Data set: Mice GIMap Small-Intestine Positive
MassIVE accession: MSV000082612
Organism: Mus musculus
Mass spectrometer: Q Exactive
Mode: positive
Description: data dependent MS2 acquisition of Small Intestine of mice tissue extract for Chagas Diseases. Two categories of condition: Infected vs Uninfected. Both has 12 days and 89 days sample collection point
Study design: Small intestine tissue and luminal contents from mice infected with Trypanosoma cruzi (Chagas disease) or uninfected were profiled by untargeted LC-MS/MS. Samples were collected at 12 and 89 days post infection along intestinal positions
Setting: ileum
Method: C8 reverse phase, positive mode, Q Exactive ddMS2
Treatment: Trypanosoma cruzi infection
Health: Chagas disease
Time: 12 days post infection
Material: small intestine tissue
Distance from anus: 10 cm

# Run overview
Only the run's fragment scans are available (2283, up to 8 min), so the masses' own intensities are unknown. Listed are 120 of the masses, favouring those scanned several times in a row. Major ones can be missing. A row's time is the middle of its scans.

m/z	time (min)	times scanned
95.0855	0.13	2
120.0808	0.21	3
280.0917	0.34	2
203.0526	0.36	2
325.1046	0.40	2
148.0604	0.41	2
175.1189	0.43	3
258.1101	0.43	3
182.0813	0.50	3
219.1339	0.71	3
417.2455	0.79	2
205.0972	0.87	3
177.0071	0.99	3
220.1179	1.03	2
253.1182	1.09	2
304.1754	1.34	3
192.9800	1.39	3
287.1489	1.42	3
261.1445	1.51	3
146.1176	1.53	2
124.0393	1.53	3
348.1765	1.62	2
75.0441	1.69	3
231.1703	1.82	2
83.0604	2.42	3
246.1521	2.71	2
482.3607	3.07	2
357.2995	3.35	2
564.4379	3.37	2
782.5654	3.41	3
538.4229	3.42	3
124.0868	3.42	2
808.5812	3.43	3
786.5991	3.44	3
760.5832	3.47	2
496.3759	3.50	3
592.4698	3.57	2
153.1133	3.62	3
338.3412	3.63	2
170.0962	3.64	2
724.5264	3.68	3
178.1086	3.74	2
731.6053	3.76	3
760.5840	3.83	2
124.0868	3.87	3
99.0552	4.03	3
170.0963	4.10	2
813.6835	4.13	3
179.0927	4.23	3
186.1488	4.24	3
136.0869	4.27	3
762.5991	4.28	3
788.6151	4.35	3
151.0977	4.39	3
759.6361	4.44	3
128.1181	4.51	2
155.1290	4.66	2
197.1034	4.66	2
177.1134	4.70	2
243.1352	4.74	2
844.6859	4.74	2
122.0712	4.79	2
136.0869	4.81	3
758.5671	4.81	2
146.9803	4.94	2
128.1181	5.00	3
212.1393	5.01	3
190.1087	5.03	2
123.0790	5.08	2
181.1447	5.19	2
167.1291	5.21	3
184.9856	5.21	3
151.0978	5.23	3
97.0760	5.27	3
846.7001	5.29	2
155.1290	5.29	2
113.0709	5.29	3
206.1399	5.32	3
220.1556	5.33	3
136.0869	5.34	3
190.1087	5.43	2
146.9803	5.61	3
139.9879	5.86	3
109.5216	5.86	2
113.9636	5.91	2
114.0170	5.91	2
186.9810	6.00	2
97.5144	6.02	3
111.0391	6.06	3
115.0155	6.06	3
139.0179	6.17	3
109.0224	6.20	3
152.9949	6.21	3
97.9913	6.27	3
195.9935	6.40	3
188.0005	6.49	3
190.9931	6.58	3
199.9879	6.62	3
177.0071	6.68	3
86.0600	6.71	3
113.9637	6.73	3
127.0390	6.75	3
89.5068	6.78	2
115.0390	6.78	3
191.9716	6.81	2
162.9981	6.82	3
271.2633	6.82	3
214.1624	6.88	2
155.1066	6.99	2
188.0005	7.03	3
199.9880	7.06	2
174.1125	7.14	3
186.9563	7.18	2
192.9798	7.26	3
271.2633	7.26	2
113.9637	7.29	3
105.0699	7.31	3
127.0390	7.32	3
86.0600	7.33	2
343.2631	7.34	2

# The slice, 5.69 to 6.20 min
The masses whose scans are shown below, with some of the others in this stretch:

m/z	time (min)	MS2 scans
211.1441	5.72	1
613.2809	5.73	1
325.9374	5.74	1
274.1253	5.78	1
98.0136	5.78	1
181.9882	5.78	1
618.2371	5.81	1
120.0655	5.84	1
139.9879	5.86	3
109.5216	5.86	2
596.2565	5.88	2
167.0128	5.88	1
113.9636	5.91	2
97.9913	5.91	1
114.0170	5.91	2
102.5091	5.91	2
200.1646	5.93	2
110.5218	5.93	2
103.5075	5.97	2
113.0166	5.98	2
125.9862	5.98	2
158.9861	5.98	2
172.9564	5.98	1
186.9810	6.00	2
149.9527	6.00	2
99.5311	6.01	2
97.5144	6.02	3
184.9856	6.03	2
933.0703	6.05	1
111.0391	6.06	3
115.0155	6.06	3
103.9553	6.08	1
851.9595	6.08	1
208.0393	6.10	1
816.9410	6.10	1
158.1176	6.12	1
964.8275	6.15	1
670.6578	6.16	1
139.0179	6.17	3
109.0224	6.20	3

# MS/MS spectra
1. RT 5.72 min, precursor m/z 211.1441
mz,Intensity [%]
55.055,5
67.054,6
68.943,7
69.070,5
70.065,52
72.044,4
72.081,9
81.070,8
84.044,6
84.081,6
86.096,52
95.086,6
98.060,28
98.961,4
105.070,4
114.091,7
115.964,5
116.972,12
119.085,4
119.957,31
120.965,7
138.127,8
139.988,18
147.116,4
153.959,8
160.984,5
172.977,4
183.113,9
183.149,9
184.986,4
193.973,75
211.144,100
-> The ion is C11H19N2O2+. Likely class: Carboxylic acids and derivatives.
Annotated peaks: 211.144: precursor; 183.149: C10H19N2O+; 183.113: C9H15N2O2+; 138.127: C9H16N+; 119.085: C9H11+; 114.091: C6H12NO+; 105.070: C8H9+; 98.060: C5H8NO+; 95.086: C7H11+; 86.096: C5H12N+; 84.081: C5H10N+; 84.044: C4H6NO+; 81.070: C6H9+; 72.081: C4H10N+; 72.044: C3H6NO+; 70.065: C4H8N+; 69.070: C5H9+; 67.054: C5H7+; 55.055: C4H7+

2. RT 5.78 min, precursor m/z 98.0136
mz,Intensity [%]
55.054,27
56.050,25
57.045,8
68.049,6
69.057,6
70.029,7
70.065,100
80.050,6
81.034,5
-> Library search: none. Formula: undetermined.

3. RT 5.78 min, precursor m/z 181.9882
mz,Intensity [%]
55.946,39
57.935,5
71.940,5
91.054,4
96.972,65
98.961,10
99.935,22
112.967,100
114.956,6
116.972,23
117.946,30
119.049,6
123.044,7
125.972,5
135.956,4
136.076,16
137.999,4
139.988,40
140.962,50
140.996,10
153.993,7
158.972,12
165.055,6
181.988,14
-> Reads as inorganic or metal-containing ion.

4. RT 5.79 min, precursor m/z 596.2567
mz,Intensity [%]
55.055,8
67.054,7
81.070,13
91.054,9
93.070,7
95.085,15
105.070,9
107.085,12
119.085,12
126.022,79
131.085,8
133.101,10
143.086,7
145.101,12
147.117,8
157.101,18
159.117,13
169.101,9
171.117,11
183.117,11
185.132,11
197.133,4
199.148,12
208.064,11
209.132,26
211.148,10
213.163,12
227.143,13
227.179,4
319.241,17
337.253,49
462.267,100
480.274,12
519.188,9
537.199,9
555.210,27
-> Best ion formula, uncertain: C26H46NO10S2+. Likely class: Steroids and steroid derivatives.
Annotated peaks: 337.253: C24H33O+; 319.241: C24H31+; 227.179: C17H23+; 227.143: C16H19O+; 213.163: C16H21+; 211.148: C16H19+; 209.132: C16H17+; 208.064: C7H14NO4S+; 199.148: C15H19+; 197.133: C15H17+; 185.132: C14H17+; 183.117: C14H15+; 171.117: C13H15+; 169.101: C13H13+; 159.117: C12H15+; 157.101: C12H13+; 147.117: C11H15+; 145.101: C11H13+; 143.086: C11H11+; 133.101: C10H13+; 131.085: C10H11+; 126.022: C2H8NO3S+; 119.085: C9H11+; 107.085: C8H11+; 105.070: C8H9+; 95.085: C7H11+; 93.070: C7H9+; 91.054: C7H7+; 81.070: C6H9+; 67.054: C5H7+; 55.055: C4H7+

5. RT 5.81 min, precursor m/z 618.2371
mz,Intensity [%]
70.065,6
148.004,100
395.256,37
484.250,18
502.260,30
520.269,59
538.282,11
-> [M+Na]+ of C26H45NO10S2; a weak lead is 3-Sulfocholyltaurine, CC(CCC(=O)NCCS(=O)(=O)O)C1CCC2C3C(O)CC4CC(OS(=O)(=O)O)CCC4(C)C3CC(O)C12C or something close to it.
Annotated peaks: 538.282: C26H45NNaO7S+; 520.269: C26H43NNaO6S+; 502.260: C22H41NNaO10+; 70.065: C4H8N+
Chance of each structure for C26H45NO10S2 [M+Na]+: 3-Sulfocholyltaurine, CC(CCC(=O)NCCS(=O)(=O)O)C1CCC2C3C(O)CC4CC(OS(=O)(=O)O)CCC4(C)C3CC(O)C12C, p=0.14; CC(CCC(=O)NCCS(=O)(=O)O)C1CCC2C3C(OS(=O)(=O)O)CC4CC(O)CCC4(C)C3CC(O)C12C, p=0.09; CC(CCC(=O)NCCS(=O)(=O)O)C1CCC2C3C(OS(=O)(=O)O)C(O)C4CC(O)CCC4(C)C3CCC12C, p=0.07; other, p=0.70

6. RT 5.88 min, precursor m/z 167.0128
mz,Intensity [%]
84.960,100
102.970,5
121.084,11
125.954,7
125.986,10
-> Reads as inorganic or metal-containing ion.

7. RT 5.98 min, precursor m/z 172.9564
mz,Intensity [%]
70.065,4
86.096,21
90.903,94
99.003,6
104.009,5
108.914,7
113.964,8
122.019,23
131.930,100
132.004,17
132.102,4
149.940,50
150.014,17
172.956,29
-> Reads as inorganic or metal-containing ion.

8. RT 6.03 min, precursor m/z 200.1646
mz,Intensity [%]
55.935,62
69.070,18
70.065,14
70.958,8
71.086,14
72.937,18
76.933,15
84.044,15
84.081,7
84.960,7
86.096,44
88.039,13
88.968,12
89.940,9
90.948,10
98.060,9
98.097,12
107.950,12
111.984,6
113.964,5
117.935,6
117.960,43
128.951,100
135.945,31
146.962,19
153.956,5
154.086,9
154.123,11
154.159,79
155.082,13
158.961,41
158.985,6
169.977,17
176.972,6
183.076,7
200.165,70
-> Best ion formula, uncertain: C11H22NO2+. The call may need more than this one scan. Some main peaks are unassigned, so the spectrum may be mixed.

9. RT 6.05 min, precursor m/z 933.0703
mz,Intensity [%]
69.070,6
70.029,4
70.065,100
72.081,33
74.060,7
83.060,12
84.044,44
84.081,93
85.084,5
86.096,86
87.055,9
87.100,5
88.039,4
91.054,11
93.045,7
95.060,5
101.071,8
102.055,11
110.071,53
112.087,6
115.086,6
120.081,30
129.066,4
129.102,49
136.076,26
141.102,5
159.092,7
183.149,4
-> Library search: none. Formula: undetermined. By mass alone: 159.092 C10H11N2+, 141.102 C7H13N2O+, 136.076 C8H10NO+, 129.102 C6H13N2O+, 120.081 C8H10N+, 115.086 C5H11N2O+, 112.087 C5H10N3+, 110.071 C5H8N3+, 102.055 C4H8NO2+, 101.071 C4H9N2O+, 93.045 C5H5N2+, 91.054 C7H7+, 87.055 C3H7N2O+, 86.096 C5H12N+, 84.081 C5H10N+, 84.044 C4H6NO+, 83.060 C4H7N2+, 74.060 C3H8NO+, 72.081 C4H10N+, 70.065 C4H8N+, 69.070 C5H9+.

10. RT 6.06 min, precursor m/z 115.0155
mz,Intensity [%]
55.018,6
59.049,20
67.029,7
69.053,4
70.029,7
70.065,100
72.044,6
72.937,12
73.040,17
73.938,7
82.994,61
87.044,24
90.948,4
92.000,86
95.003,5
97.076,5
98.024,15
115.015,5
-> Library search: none. Formula: undetermined. By mass alone: 67.029 C3H3N2+.

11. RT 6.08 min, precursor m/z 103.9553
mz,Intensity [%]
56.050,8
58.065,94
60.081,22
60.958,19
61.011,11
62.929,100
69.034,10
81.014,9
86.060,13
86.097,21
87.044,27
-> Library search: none. Formula: undetermined.

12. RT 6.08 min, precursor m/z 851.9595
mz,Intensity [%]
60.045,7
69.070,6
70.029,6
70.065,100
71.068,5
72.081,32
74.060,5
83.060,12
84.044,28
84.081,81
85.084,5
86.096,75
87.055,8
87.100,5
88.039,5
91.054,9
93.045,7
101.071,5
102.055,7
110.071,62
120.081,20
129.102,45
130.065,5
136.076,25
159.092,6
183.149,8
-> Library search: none. Formula: undetermined. By mass alone: 159.092 C10H11N2+, 136.076 C8H10NO+, 129.102 C6H13N2O+, 120.081 C8H10N+, 110.071 C5H8N3+, 102.055 C4H8NO2+, 101.071 C4H9N2O+, 93.045 C5H5N2+, 91.054 C7H7+, 87.055 C3H7N2O+, 86.096 C5H12N+, 84.081 C5H10N+, 84.044 C4H6NO+, 83.060 C4H7N2+, 74.060 C3H8NO+, 72.081 C4H10N+, 70.065 C4H8N+, 70.029 C3H4NO+, 69.070 C5H9+, 60.045 C2H6NO+.

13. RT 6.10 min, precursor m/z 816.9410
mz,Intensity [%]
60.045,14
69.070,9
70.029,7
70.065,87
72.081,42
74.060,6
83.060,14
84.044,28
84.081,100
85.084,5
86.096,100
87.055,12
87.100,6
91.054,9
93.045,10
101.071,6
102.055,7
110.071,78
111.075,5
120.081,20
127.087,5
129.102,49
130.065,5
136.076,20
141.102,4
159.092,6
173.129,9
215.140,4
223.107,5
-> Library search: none. Formula: undetermined. By mass alone: 173.129 C8H17N2O2+, 159.092 C10H11N2+, 136.076 C8H10NO+, 130.065 C9H8N+, 129.102 C6H13N2O+, 120.081 C8H10N+, 110.071 C5H8N3+, 102.055 C4H8NO2+, 101.071 C4H9N2O+, 93.045 C5H5N2+, 91.054 C7H7+, 87.055 C3H7N2O+, 86.096 C5H12N+, 84.081 C5H10N+, 84.044 C4H6NO+, 83.060 C4H7N2+, 74.060 C3H8NO+, 72.081 C4H10N+, 70.065 C4H8N+, 70.029 C3H4NO+, 69.070 C5H9+, 60.045 C2H6NO+.

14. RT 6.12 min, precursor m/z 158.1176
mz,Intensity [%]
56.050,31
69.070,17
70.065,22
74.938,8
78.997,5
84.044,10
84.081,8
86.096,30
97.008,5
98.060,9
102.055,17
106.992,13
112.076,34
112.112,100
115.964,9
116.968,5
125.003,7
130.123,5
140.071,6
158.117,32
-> C8H16NO2+; most likely C8H15NO2 as [M+H]+. No structure assigned.
Annotated peaks: 158.117: precursor; 130.123: C7H16NO+; 112.112: C7H14N+; 112.076: C6H10NO+; 102.055: C4H8NO2+; 98.060: C5H8NO+; 86.096: C5H12N+; 84.081: C5H10N+; 84.044: C4H6NO+; 70.065: C4H8N+; 69.070: C5H9+; 56.050: C3H6N+
Chance of each structure for C8H15NO2 [M+H]+: 2-(ethenylamino)-4-methylpentanoic acid, C=CNC(CC(C)C)C(=O)O, p=0.12; 2-methyl-4-(2-methylpropyl)-1,3-oxazolidin-5-one, CC(C)CC1NC(C)OC1=O, p=0.04; other, p=0.84

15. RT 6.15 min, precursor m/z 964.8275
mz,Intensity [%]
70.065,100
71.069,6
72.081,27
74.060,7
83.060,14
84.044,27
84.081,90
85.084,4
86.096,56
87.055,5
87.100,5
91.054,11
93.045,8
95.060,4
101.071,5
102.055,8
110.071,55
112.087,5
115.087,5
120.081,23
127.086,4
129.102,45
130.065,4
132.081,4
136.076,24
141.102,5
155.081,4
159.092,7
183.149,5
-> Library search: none. Formula: undetermined. By mass alone: 159.092 C10H11N2+, 141.102 C7H13N2O+, 136.076 C8H10NO+, 129.102 C6H13N2O+, 120.081 C8H10N+, 110.071 C5H8N3+, 102.055 C4H8NO2+, 101.071 C4H9N2O+, 93.045 C5H5N2+, 91.054 C7H7+, 87.055 C3H7N2O+, 86.096 C5H12N+, 84.081 C5H10N+, 84.044 C4H6NO+, 83.060 C4H7N2+, 74.060 C3H8NO+, 72.081 C4H10N+, 70.065 C4H8N+.

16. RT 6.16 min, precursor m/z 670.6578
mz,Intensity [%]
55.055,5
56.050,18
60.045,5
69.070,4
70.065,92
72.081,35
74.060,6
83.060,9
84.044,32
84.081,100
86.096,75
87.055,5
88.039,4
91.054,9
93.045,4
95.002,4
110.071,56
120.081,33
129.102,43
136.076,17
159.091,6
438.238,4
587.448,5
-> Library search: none. Formula: undetermined. By mass alone: 159.091 C10H11N2+, 136.076 C8H10NO+, 129.102 C6H13N2O+, 120.081 C8H10N+, 110.071 C5H8N3+, 91.054 C7H7+, 86.096 C5H12N+, 84.081 C5H10N+, 84.044 C4H6NO+, 83.060 C4H7N2+, 74.060 C3H8NO+, 72.081 C4H10N+, 70.065 C4H8N+, 56.050 C3H6N+, 55.055 C4H7+.

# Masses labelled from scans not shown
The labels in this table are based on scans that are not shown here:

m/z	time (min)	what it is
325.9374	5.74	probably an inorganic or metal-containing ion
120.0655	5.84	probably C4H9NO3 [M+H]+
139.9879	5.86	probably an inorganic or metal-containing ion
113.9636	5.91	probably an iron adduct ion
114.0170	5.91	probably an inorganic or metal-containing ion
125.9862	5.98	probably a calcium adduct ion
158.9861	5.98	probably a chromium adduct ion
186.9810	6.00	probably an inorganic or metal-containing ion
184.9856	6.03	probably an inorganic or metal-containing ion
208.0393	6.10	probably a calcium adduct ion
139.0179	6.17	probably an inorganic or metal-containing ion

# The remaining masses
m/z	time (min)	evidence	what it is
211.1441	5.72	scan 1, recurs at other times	C11H19N2O2+ (perhaps background, or a peak's tail)
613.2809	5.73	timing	probably [M+NH4]+ of the molecule that gives 618.2371 (tentatively 3-Sulfocholyltaurine or an isomer)
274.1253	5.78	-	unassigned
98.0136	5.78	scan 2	unassigned
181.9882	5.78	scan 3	probably an inorganic or metal-containing ion
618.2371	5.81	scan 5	tentatively 3-Sulfocholyltaurine or an isomer, C26H45NO10S2 [M+Na]+
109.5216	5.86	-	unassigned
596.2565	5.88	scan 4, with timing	probably [M+H]+ of the molecule that gives 618.2371 (tentatively 3-Sulfocholyltaurine or an isomer)
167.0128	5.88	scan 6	probably an inorganic or metal-containing ion
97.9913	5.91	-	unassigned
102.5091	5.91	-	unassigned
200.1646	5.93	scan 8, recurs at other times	tentatively C11H22NO2+ (the spectrum may be mixed) (perhaps background, or a peak's tail)
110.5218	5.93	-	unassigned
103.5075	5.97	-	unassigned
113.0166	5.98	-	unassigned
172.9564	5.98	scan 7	probably an inorganic or metal-containing ion
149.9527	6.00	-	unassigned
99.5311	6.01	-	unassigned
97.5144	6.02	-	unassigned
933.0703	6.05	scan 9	unassigned
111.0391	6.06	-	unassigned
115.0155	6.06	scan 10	unassigned
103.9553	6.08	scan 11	unassigned
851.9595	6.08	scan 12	unassigned
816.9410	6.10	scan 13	unassigned
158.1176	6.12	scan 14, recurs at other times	probably C8H15NO2 [M+H]+ (perhaps background, or a peak's tail)
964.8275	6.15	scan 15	unassigned
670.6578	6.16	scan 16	unassigned
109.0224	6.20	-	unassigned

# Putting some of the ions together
- At 5.81 min, 3 masses probably come from one molecule, tentatively 3-Sulfocholyltaurine or an isomer (C26H45NO10S2): 618.2371 [M+Na]+, 596.2565 [M+H]+ and 613.2809 [M+NH4]+.